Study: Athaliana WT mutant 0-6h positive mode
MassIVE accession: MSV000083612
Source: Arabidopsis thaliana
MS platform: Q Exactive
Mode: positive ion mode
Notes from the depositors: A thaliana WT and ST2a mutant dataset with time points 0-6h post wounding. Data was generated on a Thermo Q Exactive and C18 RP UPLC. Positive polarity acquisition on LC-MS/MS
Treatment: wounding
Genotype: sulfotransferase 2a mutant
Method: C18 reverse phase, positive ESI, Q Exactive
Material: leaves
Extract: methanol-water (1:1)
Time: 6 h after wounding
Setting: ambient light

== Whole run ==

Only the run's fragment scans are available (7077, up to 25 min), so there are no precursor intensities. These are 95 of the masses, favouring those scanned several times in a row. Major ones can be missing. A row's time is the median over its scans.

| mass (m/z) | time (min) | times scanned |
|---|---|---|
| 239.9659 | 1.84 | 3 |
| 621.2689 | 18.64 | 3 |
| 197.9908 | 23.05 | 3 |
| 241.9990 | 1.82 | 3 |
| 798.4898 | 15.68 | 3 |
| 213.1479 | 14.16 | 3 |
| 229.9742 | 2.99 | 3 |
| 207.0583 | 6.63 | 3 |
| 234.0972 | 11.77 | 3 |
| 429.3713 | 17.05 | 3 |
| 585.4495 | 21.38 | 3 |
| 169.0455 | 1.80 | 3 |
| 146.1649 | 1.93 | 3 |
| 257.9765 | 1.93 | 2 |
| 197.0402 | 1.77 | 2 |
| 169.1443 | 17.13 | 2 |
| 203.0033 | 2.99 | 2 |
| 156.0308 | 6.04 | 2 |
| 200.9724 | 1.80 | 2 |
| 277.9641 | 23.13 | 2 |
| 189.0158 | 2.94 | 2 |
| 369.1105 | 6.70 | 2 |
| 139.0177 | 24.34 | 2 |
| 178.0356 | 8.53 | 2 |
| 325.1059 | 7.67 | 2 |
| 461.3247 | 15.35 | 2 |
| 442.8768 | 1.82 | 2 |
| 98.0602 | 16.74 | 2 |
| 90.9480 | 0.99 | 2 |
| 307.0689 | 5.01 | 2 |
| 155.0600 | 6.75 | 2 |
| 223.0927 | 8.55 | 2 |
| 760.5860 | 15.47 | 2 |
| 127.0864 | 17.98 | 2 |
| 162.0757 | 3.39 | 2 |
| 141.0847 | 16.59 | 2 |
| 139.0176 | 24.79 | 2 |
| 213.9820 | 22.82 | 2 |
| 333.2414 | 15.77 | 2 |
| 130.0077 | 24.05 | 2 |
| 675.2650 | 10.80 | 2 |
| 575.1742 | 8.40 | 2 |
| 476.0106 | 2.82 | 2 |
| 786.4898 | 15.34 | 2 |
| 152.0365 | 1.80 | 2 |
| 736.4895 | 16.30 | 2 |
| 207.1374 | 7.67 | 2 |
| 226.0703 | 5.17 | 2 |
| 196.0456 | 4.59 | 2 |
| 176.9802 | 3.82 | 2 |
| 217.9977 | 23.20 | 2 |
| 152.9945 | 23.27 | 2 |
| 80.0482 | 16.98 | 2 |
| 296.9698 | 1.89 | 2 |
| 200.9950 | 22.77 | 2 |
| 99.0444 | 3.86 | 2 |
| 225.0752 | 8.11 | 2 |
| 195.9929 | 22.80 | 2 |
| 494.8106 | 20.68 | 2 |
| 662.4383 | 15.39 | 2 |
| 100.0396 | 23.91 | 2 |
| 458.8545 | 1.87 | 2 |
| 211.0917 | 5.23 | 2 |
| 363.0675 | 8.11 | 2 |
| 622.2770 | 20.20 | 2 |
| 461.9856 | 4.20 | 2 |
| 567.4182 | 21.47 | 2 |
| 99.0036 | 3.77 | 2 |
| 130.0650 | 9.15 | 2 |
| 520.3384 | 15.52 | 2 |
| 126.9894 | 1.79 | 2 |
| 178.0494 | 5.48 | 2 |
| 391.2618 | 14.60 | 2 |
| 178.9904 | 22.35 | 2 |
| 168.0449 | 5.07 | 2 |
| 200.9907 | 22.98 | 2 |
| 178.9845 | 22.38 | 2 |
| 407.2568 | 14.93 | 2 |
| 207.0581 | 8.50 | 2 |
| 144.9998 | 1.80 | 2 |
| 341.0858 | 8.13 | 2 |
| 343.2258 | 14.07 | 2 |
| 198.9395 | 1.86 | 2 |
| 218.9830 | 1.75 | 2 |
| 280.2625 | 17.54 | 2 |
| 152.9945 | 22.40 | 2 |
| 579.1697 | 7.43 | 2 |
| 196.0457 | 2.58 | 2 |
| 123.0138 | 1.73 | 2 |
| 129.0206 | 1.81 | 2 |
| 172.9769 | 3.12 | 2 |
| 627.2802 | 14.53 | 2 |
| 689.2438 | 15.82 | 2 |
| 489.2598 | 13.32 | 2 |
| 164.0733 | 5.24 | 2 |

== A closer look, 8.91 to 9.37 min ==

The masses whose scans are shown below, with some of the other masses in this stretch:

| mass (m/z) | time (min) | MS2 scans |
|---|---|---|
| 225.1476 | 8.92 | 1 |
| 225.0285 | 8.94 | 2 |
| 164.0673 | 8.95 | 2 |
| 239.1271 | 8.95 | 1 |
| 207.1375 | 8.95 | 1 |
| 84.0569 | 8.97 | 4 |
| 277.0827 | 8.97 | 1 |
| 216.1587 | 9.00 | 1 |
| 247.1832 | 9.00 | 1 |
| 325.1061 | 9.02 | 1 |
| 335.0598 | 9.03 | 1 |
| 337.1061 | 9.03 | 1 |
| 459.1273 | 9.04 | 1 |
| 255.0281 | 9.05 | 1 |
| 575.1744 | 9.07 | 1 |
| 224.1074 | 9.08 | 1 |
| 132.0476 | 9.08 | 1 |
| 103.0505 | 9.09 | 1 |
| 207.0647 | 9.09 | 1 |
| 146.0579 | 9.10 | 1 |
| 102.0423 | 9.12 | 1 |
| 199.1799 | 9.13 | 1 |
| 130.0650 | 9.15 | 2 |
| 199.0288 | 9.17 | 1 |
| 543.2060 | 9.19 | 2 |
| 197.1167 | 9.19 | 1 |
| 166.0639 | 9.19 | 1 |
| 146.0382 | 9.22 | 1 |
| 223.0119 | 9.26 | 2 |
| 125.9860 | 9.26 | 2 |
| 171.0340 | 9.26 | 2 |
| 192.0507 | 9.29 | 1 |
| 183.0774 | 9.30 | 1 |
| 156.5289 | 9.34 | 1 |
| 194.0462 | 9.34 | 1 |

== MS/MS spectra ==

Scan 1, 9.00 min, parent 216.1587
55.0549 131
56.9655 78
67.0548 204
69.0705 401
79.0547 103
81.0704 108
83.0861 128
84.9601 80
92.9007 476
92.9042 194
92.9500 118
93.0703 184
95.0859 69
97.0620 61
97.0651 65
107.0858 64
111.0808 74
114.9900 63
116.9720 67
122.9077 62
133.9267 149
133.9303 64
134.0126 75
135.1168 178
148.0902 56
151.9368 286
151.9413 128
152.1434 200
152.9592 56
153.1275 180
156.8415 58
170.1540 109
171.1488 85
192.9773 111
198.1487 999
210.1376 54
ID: C11H22NO3+; most likely C11H21NO3 as [M+H]+. No structure assigned.
Chance of each structure for C11H21NO3 [M+H]+:
  0.12 11-amino-11-oxoundecanoic acid, NC(=O)CCCCCCCCCC(=O)O (in silico)
  0.88 not listed
Annotated peaks:
  55.0549 C4H7+ loss of C7H15NO3
  67.0548 C5H7+ loss of C6H15NO3
  69.0705 C5H9+ loss of C6H13NO3
  79.0547 C6H7+
  81.0704 C6H9+ loss of C5H13NO3
  83.0861 C6H11+ loss of C5H11NO3
  93.0703 C7H9+
  95.0859 C7H11+ loss of C4H11NO3
  97.0651 C6H9O+ loss of C5H13NO2
  107.0858 C8H11+
  111.0808 C7H11O+ loss of C4H11NO2
  135.1168 C10H15+
  152.1434 C10H18N+ loss of CH2O2 + H2O
  153.1275 C10H17O+ loss of CH5NO2
  170.1540 C10H20NO+ loss of CH2O2
  198.1487 C11H20NO2+ loss of H2O

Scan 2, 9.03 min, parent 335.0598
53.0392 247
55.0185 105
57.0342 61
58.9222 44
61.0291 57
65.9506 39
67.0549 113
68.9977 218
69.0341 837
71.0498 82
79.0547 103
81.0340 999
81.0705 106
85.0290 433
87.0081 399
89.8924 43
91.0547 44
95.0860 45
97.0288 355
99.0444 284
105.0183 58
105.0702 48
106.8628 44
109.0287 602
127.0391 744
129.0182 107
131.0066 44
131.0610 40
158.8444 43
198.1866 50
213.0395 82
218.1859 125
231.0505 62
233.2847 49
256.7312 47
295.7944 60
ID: Best ion formula, uncertain: C12H15O11+.
Annotated peaks:
  53.0392 C4H5+
  55.0185 C3H3O+
  57.0342 C3H5O+
  61.0291 C2H5O2+
  67.0549 C5H7+
  68.9977 C3HO2+
  69.0341 C4H5O+
  71.0498 C4H7O+
  79.0547 C6H7+
  81.0340 C5H5O+
  81.0705 C6H9+
  85.0290 C4H5O2+
  87.0081 C3H3O3+
  91.0547 C7H7+
  95.0860 C7H11+
  97.0288 C5H5O2+
  99.0444 C5H7O2+
  105.0183 C3H5O4+
  105.0702 C8H9+
  109.0287 C6H5O2+
  127.0391 C6H7O3+
  129.0182 C5H5O4+
  213.0395 C9H9O6+ loss of C3H6O5
  231.0505 C9H11O7+ loss of C3H4O4

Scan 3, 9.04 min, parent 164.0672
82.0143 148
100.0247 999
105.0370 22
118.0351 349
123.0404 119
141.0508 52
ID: Reads as magnesium adduct ion (MgC6H10N3O+).

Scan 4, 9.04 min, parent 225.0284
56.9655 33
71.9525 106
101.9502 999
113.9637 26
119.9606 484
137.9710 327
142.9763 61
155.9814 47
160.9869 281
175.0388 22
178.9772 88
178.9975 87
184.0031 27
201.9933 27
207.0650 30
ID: Reads as inorganic or metal-containing ion.

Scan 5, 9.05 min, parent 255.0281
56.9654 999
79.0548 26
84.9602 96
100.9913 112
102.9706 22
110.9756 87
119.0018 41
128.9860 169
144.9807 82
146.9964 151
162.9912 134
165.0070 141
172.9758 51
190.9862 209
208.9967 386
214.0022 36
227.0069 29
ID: Reads as calcium adduct ion (CaC8H11N2O5+).

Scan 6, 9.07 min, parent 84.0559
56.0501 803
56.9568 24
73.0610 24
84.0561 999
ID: Best ion formula, uncertain: C3H6N3+. This scan alone may not settle the call.

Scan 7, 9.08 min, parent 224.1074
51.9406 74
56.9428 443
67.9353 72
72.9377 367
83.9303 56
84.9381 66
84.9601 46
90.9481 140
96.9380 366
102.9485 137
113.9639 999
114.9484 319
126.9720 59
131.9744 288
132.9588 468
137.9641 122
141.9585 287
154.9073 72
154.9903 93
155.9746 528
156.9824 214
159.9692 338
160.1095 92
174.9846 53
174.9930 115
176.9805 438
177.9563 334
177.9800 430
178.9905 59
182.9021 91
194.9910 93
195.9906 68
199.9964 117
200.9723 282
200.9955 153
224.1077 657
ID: Reads as inorganic or metal-containing ion.

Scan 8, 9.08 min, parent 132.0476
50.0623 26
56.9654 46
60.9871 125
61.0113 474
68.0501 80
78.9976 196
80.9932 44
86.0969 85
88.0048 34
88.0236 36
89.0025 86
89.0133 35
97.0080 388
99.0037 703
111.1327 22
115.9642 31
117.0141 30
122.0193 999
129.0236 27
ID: Best ion formula, uncertain: C5H10NOS+. Some main peaks are unassigned, so the spectrum may be mixed.

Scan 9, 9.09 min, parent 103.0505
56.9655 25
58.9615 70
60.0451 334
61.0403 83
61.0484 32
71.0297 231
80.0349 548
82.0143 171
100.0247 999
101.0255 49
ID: Neutral losses: HNCO to 60.0451. Small ions: 60.0451 C2H6NO+. No confident formula. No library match.

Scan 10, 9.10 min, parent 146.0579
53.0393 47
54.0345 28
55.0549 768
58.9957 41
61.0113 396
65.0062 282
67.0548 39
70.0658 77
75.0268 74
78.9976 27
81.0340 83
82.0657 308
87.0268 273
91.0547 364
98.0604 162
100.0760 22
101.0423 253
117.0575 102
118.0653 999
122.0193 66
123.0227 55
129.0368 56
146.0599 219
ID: Small ions: 98.0604 C5H8NO+, 91.0547 C7H7+, 82.0657 C5H8N+, 81.0340 C5H5O+, 70.0658 C4H8N+, 55.0549 C4H7+. No confident formula. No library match.

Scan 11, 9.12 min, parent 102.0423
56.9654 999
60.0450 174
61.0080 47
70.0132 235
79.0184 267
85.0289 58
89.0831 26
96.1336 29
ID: Small ions: 60.0450 C2H6NO+. No confident formula. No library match.

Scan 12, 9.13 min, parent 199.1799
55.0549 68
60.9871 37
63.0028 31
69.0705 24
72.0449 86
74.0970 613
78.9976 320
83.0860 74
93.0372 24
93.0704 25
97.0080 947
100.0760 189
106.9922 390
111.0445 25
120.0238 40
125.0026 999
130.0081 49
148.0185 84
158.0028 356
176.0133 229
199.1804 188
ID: C11H23N2O+; most likely C11H22N2O as [M+H]+. No structure assigned. Some main peaks are unassigned, so the spectrum may be mixed.

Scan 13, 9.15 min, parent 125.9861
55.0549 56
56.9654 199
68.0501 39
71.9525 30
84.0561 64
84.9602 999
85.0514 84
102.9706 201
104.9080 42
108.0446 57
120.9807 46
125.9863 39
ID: Reads as calcium adduct ion (CaC3H4NO2+).

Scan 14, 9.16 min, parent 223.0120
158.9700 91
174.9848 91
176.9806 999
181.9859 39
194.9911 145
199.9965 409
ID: Reads as metal adduct ion.

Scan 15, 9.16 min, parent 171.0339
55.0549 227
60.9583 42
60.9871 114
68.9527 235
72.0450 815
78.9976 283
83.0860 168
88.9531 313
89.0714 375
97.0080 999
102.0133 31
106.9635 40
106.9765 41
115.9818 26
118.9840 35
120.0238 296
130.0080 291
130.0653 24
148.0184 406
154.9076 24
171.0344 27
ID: Small ions: 55.0549 C4H7+. No confident formula. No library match.

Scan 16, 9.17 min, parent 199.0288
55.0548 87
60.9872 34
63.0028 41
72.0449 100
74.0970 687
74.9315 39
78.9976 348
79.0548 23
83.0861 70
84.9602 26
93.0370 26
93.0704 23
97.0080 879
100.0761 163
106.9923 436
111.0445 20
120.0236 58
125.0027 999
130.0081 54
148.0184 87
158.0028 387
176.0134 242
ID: Small ions: 72.0449 C3H6NO+, 55.0548 C4H7+. No confident formula. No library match.

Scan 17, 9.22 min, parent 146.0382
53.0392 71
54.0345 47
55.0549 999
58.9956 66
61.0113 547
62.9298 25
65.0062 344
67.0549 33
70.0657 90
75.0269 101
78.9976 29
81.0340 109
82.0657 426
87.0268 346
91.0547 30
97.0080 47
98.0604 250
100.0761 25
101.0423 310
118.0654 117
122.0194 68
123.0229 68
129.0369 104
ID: Small ions: 98.0604 C5H8NO+, 82.0657 C5H8N+, 81.0340 C5H5O+, 70.0657 C4H8N+, 55.0549 C4H7+, 53.0392 C4H5+. No confident formula. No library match.

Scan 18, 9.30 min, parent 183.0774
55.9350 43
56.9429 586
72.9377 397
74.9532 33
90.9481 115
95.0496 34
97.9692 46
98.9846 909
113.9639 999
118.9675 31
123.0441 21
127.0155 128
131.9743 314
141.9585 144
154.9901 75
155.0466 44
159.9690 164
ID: The ion is C6H16O4P+. Some main peaks are unassigned, so the spectrum may be mixed.

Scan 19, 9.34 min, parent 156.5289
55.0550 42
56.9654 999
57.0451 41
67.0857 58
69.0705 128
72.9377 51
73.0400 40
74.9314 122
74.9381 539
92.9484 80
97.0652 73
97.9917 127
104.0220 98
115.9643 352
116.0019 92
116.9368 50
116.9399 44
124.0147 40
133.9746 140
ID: Reads as inorganic or metal-containing ion.

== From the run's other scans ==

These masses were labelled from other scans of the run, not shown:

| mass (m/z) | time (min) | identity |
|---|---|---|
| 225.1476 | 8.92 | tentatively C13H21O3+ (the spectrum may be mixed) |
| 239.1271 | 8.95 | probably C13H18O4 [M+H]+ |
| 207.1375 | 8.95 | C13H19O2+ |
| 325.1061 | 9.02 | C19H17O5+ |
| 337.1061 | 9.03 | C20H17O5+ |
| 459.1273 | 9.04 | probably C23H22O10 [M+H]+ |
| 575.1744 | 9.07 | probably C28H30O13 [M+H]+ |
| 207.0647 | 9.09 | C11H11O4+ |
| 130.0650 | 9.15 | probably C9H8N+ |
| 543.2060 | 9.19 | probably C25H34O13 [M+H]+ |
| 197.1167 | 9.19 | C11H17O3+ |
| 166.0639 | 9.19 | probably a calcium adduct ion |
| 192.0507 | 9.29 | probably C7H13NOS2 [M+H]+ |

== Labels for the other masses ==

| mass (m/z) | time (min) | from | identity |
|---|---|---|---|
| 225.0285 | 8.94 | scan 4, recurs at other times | probably an inorganic or metal-containing ion (perhaps background, or a peak's tail) |
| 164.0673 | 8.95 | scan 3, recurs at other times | probably a magnesium adduct ion (perhaps background, or a peak's tail) |
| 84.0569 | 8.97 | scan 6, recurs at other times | tentatively C3H6N3+ (perhaps background, or a peak's tail) |
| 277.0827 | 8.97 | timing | probably [M+K]+ of the molecule that gives 239.1271 (C13H18O4) |
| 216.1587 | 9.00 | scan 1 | probably C11H21NO3 [M+H]+ |
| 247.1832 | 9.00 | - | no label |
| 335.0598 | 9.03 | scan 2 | tentatively C12H15O11+ |
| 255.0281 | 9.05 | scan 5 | probably a calcium adduct ion |
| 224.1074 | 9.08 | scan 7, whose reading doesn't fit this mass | no label |
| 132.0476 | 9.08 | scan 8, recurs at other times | tentatively C5H10NOS+ (the spectrum may be mixed) (perhaps background, or a peak's tail) |
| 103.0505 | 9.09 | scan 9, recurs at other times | no label (perhaps background, or a peak's tail) |
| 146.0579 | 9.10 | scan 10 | no label |
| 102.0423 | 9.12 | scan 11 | no label |
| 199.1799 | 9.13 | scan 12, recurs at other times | probably C11H22N2O [M+H]+ (the spectrum may be mixed) (perhaps background, or a peak's tail) |
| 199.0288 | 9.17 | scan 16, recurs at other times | no label (perhaps background, or a peak's tail) |
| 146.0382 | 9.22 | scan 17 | no label |
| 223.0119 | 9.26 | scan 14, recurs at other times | probably a metal adduct ion (perhaps background, or a peak's tail) |
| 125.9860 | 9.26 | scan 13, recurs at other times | probably a calcium adduct ion (perhaps background, or a peak's tail) |
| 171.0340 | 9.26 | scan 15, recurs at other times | no label (perhaps background, or a peak's tail) |
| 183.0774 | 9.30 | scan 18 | probably C6H16O4P+ (the spectrum may be mixed) |
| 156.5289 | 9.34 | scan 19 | probably an inorganic or metal-containing ion |
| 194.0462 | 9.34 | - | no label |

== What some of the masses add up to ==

- At 8.95 min, 2 masses probably come from one molecule, C13H18O4: 239.1271 [M+H]+ and 277.0827 [M+K]+.